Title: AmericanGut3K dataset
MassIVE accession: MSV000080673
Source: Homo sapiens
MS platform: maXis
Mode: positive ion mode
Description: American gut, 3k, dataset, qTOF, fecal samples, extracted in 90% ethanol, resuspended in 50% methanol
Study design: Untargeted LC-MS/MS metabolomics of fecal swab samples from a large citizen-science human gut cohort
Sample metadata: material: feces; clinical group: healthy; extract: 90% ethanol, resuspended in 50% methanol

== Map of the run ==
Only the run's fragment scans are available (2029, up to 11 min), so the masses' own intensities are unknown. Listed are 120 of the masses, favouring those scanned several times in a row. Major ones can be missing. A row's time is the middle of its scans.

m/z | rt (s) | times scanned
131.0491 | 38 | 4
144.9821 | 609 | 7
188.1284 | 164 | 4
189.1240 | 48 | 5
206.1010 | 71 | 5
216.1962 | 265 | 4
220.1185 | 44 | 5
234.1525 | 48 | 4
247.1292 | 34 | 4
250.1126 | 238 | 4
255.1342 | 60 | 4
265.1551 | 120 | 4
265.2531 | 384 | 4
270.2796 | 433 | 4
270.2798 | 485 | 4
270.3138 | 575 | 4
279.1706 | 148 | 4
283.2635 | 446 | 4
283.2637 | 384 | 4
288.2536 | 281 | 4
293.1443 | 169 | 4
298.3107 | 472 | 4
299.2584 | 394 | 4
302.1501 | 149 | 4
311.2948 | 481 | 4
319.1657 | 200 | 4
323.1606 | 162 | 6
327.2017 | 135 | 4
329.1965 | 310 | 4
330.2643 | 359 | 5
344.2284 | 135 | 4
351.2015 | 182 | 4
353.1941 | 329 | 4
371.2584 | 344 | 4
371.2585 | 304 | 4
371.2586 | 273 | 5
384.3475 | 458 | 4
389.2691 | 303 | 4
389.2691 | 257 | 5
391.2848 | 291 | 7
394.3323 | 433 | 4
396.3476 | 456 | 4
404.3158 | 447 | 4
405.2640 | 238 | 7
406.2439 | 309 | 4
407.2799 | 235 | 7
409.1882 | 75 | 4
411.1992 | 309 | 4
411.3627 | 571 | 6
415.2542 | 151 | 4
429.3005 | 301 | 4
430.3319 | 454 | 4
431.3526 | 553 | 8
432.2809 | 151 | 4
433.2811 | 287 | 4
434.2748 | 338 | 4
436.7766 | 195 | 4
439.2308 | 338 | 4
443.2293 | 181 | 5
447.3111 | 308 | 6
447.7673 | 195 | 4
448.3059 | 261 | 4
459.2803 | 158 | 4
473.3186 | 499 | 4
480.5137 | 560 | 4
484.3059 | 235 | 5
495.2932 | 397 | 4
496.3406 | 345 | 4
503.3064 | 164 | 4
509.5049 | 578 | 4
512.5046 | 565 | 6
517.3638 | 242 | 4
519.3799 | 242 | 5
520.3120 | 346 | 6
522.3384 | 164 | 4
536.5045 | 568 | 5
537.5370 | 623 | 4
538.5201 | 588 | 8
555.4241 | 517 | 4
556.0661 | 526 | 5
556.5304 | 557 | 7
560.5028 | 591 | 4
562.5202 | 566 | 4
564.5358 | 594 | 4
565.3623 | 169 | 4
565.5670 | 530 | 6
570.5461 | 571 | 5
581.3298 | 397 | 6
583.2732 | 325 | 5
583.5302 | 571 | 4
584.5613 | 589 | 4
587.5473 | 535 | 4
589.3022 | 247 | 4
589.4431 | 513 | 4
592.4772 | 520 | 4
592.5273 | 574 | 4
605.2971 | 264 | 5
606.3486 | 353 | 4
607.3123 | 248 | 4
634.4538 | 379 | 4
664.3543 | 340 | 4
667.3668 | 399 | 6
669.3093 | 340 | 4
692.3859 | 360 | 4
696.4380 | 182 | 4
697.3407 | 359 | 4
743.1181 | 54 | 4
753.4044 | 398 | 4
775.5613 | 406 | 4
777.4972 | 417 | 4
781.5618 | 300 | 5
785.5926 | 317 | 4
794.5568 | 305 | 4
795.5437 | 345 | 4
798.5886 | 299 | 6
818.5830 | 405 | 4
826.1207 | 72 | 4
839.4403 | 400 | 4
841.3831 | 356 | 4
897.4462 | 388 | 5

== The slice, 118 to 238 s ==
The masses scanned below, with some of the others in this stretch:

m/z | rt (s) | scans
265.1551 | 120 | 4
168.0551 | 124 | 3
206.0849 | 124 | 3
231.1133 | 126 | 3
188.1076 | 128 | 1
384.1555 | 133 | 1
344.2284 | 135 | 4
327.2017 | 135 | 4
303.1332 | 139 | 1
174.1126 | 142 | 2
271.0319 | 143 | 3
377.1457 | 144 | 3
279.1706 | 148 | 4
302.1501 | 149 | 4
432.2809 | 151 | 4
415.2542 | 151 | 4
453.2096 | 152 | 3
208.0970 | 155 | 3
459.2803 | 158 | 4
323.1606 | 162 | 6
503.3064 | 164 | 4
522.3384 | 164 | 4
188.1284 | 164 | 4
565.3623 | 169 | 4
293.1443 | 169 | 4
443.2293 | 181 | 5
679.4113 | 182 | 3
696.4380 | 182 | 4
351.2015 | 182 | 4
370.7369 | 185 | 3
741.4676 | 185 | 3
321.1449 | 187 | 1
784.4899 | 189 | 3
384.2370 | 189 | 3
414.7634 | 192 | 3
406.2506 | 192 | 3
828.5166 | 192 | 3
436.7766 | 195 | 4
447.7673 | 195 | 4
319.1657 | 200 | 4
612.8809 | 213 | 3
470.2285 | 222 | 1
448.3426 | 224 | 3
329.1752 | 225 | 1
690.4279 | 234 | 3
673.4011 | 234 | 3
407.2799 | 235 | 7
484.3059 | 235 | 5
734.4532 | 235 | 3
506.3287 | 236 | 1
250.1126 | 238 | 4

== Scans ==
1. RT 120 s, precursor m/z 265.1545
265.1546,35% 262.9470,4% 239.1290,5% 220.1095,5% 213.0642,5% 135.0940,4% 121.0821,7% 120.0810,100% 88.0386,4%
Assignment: Fragment formulas: 120.0810 C8H10N+, 88.0386 C3H6NO2+. C14H21N2O3+; most likely C14H20N2O3 as [M+H]+. No structure assigned. Confidence 0.98.

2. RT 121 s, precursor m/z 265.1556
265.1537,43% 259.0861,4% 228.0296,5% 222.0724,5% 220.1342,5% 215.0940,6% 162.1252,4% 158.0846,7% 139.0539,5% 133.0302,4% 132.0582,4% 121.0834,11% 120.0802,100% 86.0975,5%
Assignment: C14H21N2O3+; most likely C14H20N2O3 as [M+H]+. No structure assigned. Confidence 0.94.

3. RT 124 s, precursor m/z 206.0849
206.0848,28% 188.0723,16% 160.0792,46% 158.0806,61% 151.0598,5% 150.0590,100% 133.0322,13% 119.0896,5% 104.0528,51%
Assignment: Losses: CH2O2 (formic acid (or H2O + CO)) to 160.0792, CH4S (methanethiol) to 158.0806. C8H15NO3S, [M+H]+: CCC(=O)NC(CCSC)C(=O)O or an isomer (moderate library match).

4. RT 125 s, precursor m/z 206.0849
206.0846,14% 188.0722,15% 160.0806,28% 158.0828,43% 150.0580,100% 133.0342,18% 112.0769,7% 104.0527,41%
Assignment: [M+H]+ of C8H15NO3S; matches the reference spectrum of CCC(=O)NC(CCSC)C(=O)O.

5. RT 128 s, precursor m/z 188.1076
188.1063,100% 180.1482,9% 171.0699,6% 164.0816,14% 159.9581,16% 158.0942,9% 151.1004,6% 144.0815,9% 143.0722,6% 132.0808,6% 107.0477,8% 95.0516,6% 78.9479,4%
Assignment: Tentative composition C12H14NO+.

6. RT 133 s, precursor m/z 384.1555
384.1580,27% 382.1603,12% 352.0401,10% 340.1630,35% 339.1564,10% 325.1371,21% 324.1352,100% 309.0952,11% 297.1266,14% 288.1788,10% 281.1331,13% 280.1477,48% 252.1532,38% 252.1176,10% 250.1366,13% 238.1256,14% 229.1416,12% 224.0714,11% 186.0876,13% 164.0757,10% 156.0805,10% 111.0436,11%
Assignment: Precursor loses C2H4O2 to 324.1352. Tentative composition C20H22N3O5+.

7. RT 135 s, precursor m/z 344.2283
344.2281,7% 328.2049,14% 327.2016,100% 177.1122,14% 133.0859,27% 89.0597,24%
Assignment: Best structure, with high confidence: heptaethylene glycol, OCCOCCOCCOCCOCCOCCOCCO (C14H30O8, [M+NH4]+). Confidence 0.97.
Chance of each structure for C14H30O8 [M+NH4]+:
- heptaethylene glycol, OCCOCCOCCOCCOCCOCCOCCO 97%
- none of these 3%

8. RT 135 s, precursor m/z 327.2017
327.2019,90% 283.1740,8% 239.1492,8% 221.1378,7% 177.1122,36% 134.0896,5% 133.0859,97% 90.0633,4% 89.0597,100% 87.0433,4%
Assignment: Elutes with scan 7, and the two masses fit one molecule, C14H30O8, as [M+NH4]+ there and [M+H]+ here. So this ion is probably C14H31O8+.

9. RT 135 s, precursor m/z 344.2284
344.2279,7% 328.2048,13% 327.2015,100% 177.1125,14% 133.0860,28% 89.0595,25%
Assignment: Fragment formulas: 327.2015 C14H31O8+, 177.1125 C8H17O4+, 133.0860 C6H13O3+, 89.0595 C4H9O2+. Best structure, with high confidence: heptaethylene glycol, OCCOCCOCCOCCOCCOCCOCCO (C14H30O8, [M+NH4]+). Confidence 0.97.
Chance of each structure for C14H30O8 [M+NH4]+:
- heptaethylene glycol, OCCOCCOCCOCCOCCOCCOCCO 97%
- none of these 3%

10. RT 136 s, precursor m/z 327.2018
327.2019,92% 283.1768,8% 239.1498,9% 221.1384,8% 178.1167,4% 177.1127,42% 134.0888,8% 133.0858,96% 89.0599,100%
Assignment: Elutes with scan 7, and the two masses fit one molecule, C14H30O8, as [M+NH4]+ there and [M+H]+ here. The ion is then C14H31O8+.

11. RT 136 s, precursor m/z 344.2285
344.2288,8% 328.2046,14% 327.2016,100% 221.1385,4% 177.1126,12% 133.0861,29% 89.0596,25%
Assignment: Best structure, with high confidence: heptaethylene glycol, OCCOCCOCCOCCOCCOCCOCCO (C14H30O8, [M+NH4]+). Confidence 0.97.
Chance of each structure for C14H30O8 [M+NH4]+:
- heptaethylene glycol, OCCOCCOCCOCCOCCOCCOCCO 97%
- none of these 3%

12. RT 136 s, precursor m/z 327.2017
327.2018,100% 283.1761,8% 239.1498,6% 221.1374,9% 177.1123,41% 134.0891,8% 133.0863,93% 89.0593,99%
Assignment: Elutes with scan 7, and the two masses fit one molecule, C14H30O8, as [M+NH4]+ there and [M+H]+ here. The ion is then C14H31O8+.

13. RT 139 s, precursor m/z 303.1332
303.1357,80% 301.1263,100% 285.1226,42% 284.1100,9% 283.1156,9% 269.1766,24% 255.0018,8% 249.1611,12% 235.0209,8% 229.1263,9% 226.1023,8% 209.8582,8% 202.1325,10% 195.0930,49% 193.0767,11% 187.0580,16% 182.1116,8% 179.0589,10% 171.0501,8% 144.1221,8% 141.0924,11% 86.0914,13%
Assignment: Precursor loses H2O to 285.1226. Formula: undetermined. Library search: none.

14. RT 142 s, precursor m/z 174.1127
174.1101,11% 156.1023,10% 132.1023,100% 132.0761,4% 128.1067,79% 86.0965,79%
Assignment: The precursor loses C2H2O (ketene) to 132.1023. Marker ions: 86.0965 leucine/isoleucine immonium. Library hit: N-acetyl-l-leucine; C8H15NO3; [M+H]+; CC(=O)NC(CC(C)C)C(=O)O. Regioisomers cannot be ruled out by MS2.

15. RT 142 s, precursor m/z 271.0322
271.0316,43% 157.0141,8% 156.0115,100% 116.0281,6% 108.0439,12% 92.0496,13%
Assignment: Level 2: sulfamethizole | C9H10N4O2S2 | [M+H]+ | Cc1nnc(NS(=O)(=O)c2ccc(N)cc2)s1

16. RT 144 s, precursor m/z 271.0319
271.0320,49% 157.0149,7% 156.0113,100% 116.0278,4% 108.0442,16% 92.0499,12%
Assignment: Neutral formula C9H10N4O2S2 ([M+H]+); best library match sulfamethizole, SMILES O=S(=O)(Nc1nnc(C)s1)c1ccc(N)cc1. No standard was run, so an isomer is possible.

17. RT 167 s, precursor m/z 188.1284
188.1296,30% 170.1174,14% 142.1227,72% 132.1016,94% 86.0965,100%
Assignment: Fragments: 170.1174 C9H16NO2+, 142.1227 C8H16NO+, 132.1016 C6H14NO2+, 86.0965 C5H12N+. C9H18NO3+; most likely C9H17NO3 as [M+H]+. No structure assigned. Confidence 0.96.
Chance of each structure for C9H17NO3 [M+H]+:
- 4-methyl-2-(propanoylamino)pentanoic acid, CCC(=O)NC(CC(C)C)C(=O)O 21%
- none of these 79%

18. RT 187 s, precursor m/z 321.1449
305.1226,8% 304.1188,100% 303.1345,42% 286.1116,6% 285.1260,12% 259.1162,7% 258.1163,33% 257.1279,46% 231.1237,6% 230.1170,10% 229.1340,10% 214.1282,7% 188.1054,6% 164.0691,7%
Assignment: Composition C16H21N2O5+; not identified further. Confidence 1.00.

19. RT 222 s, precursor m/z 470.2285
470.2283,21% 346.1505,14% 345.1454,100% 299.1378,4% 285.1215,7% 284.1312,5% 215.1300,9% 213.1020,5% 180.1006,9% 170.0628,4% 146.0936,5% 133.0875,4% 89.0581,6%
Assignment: Tentative composition C25H32N3O6+. This ion alone may not settle the call. Confidence 0.65.

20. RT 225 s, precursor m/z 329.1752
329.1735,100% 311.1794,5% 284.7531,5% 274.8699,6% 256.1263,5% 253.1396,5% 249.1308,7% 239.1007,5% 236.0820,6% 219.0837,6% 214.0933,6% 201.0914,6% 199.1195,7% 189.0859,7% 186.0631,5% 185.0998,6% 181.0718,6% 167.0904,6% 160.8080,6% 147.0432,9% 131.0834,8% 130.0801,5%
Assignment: Tentative composition C20H25O4+.

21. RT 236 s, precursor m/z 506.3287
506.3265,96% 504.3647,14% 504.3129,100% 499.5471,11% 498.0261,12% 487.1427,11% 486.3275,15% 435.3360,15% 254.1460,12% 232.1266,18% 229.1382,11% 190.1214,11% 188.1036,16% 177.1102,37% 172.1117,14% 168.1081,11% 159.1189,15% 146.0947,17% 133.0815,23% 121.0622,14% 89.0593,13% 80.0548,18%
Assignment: Fragments with one fitting formula: 172.1117 C12H14N+, 89.0593 C4H9O2+. Formula: undetermined. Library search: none.

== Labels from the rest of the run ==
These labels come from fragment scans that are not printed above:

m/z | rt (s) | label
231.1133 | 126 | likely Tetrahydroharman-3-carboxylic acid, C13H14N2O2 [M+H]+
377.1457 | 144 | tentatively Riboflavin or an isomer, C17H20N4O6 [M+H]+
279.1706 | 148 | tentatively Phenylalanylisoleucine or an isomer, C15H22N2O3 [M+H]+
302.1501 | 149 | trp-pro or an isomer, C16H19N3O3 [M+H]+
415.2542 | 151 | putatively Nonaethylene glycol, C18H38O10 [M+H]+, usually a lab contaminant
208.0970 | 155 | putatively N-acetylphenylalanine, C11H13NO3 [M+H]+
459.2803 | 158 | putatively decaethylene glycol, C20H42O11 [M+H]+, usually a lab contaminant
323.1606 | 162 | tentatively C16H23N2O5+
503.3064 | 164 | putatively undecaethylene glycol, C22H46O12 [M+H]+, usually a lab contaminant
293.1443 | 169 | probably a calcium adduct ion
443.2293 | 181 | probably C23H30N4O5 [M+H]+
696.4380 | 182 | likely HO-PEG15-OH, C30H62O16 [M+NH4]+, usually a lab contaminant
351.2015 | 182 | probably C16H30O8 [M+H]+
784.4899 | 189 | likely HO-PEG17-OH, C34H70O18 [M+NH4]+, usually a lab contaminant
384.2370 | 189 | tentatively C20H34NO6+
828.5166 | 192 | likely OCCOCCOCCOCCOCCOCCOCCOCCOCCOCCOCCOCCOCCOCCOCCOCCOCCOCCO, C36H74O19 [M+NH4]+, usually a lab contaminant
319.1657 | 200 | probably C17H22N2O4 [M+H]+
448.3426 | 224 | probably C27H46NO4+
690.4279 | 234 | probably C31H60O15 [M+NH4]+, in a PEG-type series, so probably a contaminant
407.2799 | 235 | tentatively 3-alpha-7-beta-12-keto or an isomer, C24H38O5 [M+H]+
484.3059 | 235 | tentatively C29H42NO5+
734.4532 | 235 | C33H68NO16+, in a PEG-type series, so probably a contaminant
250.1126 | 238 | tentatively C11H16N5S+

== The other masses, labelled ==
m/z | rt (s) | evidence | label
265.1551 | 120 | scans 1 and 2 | probably C14H20N2O3 [M+H]+
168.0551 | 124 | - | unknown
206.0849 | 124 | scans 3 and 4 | putatively CCC(=O)NC(CCSC)C(=O)O, C8H15NO3S [M+H]+
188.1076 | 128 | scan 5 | tentatively C12H14NO+
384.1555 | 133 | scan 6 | tentatively C20H22N3O5+
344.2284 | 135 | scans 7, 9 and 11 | heptaethylene glycol, C14H30O8 [M+NH4]+, usually a lab contaminant
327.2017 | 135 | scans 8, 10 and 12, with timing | probably [M+H]+ of the molecule that gives 344.2284 (heptaethylene glycol), usually a lab contaminant
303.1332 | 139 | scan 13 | unknown
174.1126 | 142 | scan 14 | putatively N-acetyl-l-leucine or an isomer, C8H15NO3 [M+H]+
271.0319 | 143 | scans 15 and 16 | putatively sulfamethizole, C9H10N4O2S2 [M+H]+, often an added standard
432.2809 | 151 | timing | probably [M+NH4]+ of the molecule that gives 415.2542 (putatively Nonaethylene glycol), usually a lab contaminant
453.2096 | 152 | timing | probably [M+K]+ of the molecule that gives 415.2542 (putatively Nonaethylene glycol), usually a lab contaminant
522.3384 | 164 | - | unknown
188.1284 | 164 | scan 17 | probably C9H17NO3 [M+H]+
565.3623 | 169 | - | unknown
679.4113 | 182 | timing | probably [M+H]+ of the molecule that gives 696.4380 (likely HO-PEG15-OH), usually a lab contaminant
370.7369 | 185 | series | probably a PEG-type polymer or detergent, one of a series 44.026 Da apart in neutral mass
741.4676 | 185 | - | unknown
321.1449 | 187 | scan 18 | C16H21N2O5+
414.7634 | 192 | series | probably a PEG-type polymer or detergent, one of a series 44.026 Da apart in neutral mass
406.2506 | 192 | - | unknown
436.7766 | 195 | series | probably a PEG-type polymer or detergent, one of a series 44.026 Da apart in neutral mass
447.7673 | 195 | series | probably a PEG-type polymer or detergent, one of a series 44.026 Da apart in neutral mass
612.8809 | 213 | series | probably a PEG-type polymer or detergent, one of a series 44.026 Da apart in neutral mass
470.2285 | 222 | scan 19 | tentatively C25H32N3O6+
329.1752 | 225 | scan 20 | tentatively C20H25O4+
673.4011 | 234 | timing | probably [M+H]+ of the molecule that gives 690.4279 (C31H60O15), in a PEG-type series, so probably a contaminant
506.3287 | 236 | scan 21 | unknown

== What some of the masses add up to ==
- At 135 s, 2 masses probably come from one molecule, heptaethylene glycol (C14H30O8), usually a lab contaminant: 344.2284 [M+NH4]+ and 327.2017 [M+H]+.
- At 151 s, 3 masses probably come from one molecule, putatively Nonaethylene glycol (C18H38O10), usually a lab contaminant: 415.2542 [M+H]+, 432.2809 [M+NH4]+ and 453.2096 [M+K]+.
- At 182 s, 2 masses probably come from one molecule, likely HO-PEG15-OH (C30H62O16), usually a lab contaminant: 696.4380 [M+NH4]+ and 679.4113 [M+H]+.
- At 234 s, 2 masses probably come from one molecule, C31H60O15, in a PEG-type series, so probably a contaminant: 690.4279 [M+NH4]+ and 673.4011 [M+H]+.